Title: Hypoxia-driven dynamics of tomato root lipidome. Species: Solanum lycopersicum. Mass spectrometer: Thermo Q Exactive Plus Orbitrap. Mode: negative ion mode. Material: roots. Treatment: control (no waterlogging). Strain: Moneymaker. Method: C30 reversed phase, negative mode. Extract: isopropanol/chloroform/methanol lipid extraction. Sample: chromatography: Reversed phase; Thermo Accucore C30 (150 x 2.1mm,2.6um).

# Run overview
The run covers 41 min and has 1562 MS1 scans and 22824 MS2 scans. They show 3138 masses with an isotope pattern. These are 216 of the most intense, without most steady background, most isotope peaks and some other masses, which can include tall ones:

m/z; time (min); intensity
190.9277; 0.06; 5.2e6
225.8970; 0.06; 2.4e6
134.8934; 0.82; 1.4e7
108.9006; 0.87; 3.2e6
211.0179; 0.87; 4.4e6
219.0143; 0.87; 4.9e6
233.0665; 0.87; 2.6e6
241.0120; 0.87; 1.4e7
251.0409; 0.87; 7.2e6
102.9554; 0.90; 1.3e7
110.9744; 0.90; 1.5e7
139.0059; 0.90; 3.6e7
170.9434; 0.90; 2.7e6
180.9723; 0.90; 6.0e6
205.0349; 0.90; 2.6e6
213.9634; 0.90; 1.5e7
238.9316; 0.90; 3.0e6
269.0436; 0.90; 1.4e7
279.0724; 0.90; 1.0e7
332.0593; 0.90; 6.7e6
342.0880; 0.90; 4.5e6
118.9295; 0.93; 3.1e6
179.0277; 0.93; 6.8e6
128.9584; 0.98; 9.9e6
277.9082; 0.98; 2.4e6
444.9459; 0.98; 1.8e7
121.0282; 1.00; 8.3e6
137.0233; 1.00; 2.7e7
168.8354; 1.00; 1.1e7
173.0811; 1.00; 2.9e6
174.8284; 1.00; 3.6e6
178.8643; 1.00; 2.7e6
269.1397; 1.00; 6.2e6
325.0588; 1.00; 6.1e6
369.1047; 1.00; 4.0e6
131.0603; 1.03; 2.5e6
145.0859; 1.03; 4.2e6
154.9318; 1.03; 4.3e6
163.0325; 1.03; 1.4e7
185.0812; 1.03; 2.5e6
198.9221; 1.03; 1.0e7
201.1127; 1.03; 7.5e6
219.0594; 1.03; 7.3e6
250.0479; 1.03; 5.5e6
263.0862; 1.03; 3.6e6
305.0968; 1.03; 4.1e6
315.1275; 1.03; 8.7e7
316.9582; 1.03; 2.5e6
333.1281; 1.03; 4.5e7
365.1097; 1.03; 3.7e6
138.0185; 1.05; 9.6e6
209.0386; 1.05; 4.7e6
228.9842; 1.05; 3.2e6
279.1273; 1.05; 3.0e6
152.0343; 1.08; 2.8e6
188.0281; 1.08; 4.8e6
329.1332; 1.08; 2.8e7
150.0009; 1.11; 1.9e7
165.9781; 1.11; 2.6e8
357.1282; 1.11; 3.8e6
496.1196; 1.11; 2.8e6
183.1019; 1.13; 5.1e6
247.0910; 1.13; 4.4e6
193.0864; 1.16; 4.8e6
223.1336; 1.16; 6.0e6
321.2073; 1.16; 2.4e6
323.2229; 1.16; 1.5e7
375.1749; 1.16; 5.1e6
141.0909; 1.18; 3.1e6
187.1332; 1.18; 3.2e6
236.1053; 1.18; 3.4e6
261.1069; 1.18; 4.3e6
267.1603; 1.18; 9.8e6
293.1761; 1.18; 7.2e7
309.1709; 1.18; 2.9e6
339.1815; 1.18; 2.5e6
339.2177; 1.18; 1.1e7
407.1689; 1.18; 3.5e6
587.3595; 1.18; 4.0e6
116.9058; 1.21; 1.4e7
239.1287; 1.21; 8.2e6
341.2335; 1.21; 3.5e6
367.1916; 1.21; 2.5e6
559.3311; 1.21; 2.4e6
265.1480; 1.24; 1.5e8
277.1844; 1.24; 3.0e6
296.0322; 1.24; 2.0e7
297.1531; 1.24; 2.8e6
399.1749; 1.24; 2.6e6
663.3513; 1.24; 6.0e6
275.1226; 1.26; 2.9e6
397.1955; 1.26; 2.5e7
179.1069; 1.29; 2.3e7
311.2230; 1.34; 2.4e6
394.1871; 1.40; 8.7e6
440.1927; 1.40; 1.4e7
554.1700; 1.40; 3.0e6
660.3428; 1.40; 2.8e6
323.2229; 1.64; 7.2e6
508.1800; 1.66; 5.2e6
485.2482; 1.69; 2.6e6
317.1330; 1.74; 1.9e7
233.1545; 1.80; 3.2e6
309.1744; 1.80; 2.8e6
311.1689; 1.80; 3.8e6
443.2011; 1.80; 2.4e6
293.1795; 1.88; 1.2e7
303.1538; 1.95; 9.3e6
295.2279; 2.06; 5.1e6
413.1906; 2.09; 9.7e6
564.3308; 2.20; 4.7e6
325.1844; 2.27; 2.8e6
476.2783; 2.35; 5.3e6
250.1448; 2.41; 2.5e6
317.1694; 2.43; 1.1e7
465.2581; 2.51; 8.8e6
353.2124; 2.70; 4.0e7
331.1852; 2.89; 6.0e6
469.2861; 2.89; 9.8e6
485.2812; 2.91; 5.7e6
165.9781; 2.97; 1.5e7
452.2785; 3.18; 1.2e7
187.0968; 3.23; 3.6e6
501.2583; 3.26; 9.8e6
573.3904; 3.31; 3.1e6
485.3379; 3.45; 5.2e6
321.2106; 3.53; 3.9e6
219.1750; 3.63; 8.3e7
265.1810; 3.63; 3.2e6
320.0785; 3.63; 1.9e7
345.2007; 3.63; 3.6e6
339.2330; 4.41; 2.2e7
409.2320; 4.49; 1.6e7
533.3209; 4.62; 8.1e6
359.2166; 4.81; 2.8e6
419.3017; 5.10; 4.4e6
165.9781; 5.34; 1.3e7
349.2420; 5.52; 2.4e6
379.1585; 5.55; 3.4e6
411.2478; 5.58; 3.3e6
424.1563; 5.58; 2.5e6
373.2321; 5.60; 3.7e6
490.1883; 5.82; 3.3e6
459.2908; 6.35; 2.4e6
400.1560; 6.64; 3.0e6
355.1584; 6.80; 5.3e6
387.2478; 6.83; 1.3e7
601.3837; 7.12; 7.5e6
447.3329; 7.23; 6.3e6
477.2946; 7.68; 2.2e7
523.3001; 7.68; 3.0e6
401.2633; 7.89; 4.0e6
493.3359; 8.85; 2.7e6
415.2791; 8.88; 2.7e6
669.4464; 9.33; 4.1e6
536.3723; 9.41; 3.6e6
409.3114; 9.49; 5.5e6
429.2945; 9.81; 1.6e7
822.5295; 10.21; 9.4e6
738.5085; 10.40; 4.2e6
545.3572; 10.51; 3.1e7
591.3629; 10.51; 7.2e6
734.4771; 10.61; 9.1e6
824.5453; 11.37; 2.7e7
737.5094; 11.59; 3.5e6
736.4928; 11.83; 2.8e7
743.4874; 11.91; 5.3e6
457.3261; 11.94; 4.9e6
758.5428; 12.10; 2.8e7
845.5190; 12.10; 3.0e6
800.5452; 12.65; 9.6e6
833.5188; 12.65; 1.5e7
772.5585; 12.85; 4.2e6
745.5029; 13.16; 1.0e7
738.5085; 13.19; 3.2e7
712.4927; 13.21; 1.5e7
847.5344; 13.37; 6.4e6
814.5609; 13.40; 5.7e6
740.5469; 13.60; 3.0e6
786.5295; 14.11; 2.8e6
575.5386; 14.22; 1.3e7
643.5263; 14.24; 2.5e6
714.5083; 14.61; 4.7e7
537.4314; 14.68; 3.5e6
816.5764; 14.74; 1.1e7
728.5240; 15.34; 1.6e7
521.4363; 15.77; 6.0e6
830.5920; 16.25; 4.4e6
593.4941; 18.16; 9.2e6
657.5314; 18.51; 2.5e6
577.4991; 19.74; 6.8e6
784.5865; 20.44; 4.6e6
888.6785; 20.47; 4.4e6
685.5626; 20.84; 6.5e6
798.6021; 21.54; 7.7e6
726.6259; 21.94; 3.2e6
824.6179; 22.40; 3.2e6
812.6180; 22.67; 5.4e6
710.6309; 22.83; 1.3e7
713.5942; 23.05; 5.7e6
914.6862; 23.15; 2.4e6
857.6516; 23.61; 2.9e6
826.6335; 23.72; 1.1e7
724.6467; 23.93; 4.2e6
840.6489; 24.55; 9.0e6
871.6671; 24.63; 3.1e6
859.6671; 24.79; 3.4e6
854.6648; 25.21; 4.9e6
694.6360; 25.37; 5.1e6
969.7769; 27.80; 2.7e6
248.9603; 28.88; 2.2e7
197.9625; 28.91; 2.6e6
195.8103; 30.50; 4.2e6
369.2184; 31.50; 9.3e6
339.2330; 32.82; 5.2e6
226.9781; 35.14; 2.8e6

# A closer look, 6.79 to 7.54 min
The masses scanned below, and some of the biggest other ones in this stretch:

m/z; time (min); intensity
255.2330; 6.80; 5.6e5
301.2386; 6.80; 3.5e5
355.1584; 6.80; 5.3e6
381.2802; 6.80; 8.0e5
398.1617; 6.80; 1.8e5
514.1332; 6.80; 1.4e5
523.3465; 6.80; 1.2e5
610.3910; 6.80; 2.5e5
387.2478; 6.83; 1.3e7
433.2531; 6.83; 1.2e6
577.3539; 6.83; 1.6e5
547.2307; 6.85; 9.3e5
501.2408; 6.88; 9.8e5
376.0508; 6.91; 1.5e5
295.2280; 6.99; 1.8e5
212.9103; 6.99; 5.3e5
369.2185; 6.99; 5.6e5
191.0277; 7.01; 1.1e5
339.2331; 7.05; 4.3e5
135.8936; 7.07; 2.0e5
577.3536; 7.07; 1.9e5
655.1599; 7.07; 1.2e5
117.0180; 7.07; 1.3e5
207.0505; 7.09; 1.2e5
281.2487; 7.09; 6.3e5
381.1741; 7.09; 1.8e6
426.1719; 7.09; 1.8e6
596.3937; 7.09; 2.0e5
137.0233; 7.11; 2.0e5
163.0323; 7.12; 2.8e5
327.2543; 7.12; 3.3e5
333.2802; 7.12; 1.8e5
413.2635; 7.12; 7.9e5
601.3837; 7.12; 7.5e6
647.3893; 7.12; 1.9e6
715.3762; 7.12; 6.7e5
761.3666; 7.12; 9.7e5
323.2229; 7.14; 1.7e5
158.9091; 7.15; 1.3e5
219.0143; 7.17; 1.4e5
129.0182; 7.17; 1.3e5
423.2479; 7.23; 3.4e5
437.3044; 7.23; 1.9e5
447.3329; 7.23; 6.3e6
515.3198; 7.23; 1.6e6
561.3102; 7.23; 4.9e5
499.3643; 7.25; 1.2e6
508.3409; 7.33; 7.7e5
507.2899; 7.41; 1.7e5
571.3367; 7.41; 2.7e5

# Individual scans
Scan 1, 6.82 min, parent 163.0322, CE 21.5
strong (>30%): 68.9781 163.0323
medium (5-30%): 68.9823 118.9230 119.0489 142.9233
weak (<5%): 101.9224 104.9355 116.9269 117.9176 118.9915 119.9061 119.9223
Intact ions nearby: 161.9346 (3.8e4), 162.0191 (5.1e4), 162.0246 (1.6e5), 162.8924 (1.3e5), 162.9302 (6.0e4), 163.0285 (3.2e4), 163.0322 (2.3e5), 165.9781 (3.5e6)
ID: Likely inorganic or metal-containing ion. Estimated probability 0.80. The spectrum may be mixed.

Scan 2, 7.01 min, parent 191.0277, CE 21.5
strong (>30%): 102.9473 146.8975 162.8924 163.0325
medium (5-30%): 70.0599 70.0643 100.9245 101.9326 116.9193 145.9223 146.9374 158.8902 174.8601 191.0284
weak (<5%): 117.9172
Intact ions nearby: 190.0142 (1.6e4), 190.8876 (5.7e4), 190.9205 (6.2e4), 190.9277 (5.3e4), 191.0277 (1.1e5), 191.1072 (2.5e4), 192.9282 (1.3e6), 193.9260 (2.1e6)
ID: Likely inorganic or metal-containing ion. Estimated probability 0.80. The spectrum may be mixed.

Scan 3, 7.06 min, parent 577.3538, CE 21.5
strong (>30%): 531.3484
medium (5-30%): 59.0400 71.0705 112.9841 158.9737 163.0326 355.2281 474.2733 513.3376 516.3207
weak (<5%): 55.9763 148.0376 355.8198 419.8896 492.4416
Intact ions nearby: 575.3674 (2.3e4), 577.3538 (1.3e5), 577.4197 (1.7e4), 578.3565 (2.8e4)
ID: Best ion formula, uncertain: C36H49O6-. Estimated probability 0.54.
Fragment ions:
  355.2281 = C23H31O3-
  513.3376 = C35H45O3-
  531.3484 = C35H47O4-

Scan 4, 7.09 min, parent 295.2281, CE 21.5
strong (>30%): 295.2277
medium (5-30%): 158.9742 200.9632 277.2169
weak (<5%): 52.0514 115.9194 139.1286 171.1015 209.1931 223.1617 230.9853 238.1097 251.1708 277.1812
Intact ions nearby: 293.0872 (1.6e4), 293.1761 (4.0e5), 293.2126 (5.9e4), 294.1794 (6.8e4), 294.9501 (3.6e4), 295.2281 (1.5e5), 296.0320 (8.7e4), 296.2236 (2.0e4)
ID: The ion is C18H31O3-.

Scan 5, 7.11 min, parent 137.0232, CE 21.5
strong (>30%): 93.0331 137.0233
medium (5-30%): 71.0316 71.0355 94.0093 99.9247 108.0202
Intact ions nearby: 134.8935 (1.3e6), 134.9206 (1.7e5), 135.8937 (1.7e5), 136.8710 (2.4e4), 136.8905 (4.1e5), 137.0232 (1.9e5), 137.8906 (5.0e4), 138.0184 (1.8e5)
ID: Losses from the precursor: CO2 to 93.0331. The spectrum may be mixed.

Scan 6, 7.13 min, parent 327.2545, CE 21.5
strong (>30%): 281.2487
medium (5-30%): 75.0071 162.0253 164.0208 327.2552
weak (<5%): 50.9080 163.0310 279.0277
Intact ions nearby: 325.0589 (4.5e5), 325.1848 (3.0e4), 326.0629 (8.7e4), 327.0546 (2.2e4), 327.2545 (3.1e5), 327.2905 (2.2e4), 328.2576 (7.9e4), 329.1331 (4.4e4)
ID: The ion is C19H35O4-. Estimated probability 0.99.
Fragment ions:
  281.2487 = C18H33O2-
  327.2552 = C19H35O4- precursor

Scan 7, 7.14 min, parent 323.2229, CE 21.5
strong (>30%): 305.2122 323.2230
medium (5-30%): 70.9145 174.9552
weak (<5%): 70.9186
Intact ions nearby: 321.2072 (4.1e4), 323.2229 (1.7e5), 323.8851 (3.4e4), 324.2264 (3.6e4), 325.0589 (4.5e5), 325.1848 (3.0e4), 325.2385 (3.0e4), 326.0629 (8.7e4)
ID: Ion C19H31O4-, likely [M-H]- of C19H32O4; structure open. This scan alone may not settle the call. Estimated probability 0.79.
Fragment ions:
  305.2122 = C19H29O3-
  323.2230 = C19H31O4- precursor

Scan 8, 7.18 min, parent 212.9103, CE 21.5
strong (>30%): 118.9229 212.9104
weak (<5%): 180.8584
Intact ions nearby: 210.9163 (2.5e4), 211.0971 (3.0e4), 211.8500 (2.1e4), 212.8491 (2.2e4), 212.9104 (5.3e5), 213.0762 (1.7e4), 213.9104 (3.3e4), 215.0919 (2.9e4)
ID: Likely inorganic or metal-containing ion. Estimated probability 0.80.

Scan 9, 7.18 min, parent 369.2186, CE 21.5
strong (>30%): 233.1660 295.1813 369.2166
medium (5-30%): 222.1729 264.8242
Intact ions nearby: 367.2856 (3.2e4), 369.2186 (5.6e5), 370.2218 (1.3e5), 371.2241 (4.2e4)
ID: Best ion formula, uncertain: C22H29N2O3-. Estimated probability 0.81.
Fragment ions:
  222.1729 = C13H22N2O-•
  233.1660 = C14H21N2O-
  295.1813 = C19H23N2O-
  369.2166 = C22H29N2O3- precursor

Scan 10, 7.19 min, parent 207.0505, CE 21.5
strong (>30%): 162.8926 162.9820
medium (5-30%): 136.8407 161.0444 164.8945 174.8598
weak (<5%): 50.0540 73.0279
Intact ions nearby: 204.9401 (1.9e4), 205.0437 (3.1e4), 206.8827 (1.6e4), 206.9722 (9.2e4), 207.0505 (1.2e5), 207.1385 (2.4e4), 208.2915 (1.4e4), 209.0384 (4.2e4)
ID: Likely inorganic or metal-containing ion. Estimated probability 0.80. The spectrum may be mixed.

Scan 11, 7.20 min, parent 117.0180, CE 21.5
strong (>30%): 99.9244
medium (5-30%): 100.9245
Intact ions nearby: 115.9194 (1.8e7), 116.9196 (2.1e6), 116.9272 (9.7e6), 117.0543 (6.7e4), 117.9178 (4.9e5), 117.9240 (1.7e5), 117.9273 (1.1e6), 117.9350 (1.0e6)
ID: Likely inorganic or metal-containing ion. This scan alone may not settle the call. Estimated probability 0.78. The spectrum may be mixed.

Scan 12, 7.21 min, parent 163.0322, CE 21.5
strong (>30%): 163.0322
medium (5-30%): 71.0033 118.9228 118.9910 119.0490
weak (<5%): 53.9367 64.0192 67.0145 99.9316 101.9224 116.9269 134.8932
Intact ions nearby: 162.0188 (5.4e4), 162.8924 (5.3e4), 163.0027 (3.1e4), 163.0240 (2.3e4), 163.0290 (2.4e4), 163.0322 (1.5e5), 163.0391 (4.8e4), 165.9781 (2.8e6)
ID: Likely inorganic or metal-containing ion. This scan alone may not settle the call. Estimated probability 0.78. The spectrum may be mixed.

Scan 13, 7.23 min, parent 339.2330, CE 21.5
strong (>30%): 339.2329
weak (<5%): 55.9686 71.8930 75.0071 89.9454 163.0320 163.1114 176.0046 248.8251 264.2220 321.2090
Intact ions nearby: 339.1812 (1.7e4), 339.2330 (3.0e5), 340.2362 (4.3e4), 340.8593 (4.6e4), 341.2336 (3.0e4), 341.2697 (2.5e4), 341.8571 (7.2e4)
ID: The ion is C23H31O2-.

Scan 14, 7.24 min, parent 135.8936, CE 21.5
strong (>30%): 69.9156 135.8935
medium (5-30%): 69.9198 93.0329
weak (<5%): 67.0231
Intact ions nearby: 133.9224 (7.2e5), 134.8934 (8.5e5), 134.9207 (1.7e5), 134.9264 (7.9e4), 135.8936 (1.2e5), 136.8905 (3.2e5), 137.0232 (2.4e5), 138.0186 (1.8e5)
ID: Likely inorganic or metal-containing ion. Estimated probability 0.80.

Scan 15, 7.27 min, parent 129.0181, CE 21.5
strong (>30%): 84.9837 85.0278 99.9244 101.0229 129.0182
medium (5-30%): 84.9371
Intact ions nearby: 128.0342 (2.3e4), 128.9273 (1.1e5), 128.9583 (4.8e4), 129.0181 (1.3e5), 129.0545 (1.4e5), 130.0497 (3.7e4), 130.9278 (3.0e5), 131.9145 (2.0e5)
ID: Likely inorganic or metal-containing ion. Estimated probability 0.80. The spectrum may be mixed.

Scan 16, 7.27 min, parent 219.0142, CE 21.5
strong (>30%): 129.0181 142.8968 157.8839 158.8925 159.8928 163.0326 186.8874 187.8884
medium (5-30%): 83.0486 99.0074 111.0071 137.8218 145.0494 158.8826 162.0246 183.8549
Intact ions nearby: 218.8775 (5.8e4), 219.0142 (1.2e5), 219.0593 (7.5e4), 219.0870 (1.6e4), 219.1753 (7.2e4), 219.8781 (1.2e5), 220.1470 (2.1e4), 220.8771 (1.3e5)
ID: Likely inorganic or metal-containing ion. Estimated probability 0.80. The spectrum may be mixed.

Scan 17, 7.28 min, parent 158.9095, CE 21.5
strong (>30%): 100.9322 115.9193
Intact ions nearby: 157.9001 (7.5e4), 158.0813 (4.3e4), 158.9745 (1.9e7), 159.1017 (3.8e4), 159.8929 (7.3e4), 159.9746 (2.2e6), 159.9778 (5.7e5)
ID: Likely inorganic or metal-containing ion. Estimated probability 0.80. The spectrum may be mixed.

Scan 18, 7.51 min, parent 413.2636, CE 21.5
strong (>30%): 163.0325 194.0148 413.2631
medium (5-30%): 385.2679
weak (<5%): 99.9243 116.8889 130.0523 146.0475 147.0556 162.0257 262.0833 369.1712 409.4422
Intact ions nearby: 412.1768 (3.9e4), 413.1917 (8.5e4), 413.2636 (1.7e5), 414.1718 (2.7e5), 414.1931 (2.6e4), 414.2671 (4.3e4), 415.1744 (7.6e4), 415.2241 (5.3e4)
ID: Losses from the precursor: CO to 385.2679.

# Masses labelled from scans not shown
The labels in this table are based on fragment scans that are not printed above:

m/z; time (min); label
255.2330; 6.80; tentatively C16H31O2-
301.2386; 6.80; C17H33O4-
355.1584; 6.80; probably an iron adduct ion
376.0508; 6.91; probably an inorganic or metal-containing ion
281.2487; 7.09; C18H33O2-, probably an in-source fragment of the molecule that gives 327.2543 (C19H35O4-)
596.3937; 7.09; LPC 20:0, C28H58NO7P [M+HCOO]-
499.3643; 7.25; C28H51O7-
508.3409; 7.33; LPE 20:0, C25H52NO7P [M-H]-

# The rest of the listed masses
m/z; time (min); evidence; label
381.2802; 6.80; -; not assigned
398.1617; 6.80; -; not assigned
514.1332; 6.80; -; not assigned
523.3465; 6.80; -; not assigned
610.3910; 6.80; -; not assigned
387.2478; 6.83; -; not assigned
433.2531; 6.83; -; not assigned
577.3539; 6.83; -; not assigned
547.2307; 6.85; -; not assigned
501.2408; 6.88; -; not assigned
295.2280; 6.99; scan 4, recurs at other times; probably C18H31O3- (perhaps background, or a peak's tail)
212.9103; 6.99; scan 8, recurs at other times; probably an inorganic or metal-containing ion (perhaps background, or a peak's tail)
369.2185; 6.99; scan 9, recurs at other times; tentatively C22H29N2O3- (perhaps background, or a peak's tail)
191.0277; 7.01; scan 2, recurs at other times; probably an inorganic or metal-containing ion (perhaps background, or a peak's tail)
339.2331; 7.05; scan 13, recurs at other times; probably C23H31O2- (perhaps background, or a peak's tail)
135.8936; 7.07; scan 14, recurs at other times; probably an inorganic or metal-containing ion (perhaps background, or a peak's tail)
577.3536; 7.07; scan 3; tentatively C36H49O6-
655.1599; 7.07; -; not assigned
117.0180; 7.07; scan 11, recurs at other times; probably an inorganic or metal-containing ion (perhaps background, or a peak's tail)
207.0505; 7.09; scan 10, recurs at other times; probably an inorganic or metal-containing ion (perhaps background, or a peak's tail)
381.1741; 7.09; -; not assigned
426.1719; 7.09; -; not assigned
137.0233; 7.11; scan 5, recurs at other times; not assigned (perhaps background, or a peak's tail)
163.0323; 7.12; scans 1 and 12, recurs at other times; probably an inorganic or metal-containing ion (perhaps background, or a peak's tail)
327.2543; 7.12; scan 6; C19H35O4-
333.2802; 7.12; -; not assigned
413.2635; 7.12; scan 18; not assigned
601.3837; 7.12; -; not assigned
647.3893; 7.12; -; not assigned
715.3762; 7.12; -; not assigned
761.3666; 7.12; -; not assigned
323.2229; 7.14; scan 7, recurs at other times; probably C19H32O4 [M-H]- (perhaps background, or a peak's tail)
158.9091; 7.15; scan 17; probably an inorganic or metal-containing ion
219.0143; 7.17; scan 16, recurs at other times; probably an inorganic or metal-containing ion (perhaps background, or a peak's tail)
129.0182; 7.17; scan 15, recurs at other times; probably an inorganic or metal-containing ion (perhaps background, or a peak's tail)
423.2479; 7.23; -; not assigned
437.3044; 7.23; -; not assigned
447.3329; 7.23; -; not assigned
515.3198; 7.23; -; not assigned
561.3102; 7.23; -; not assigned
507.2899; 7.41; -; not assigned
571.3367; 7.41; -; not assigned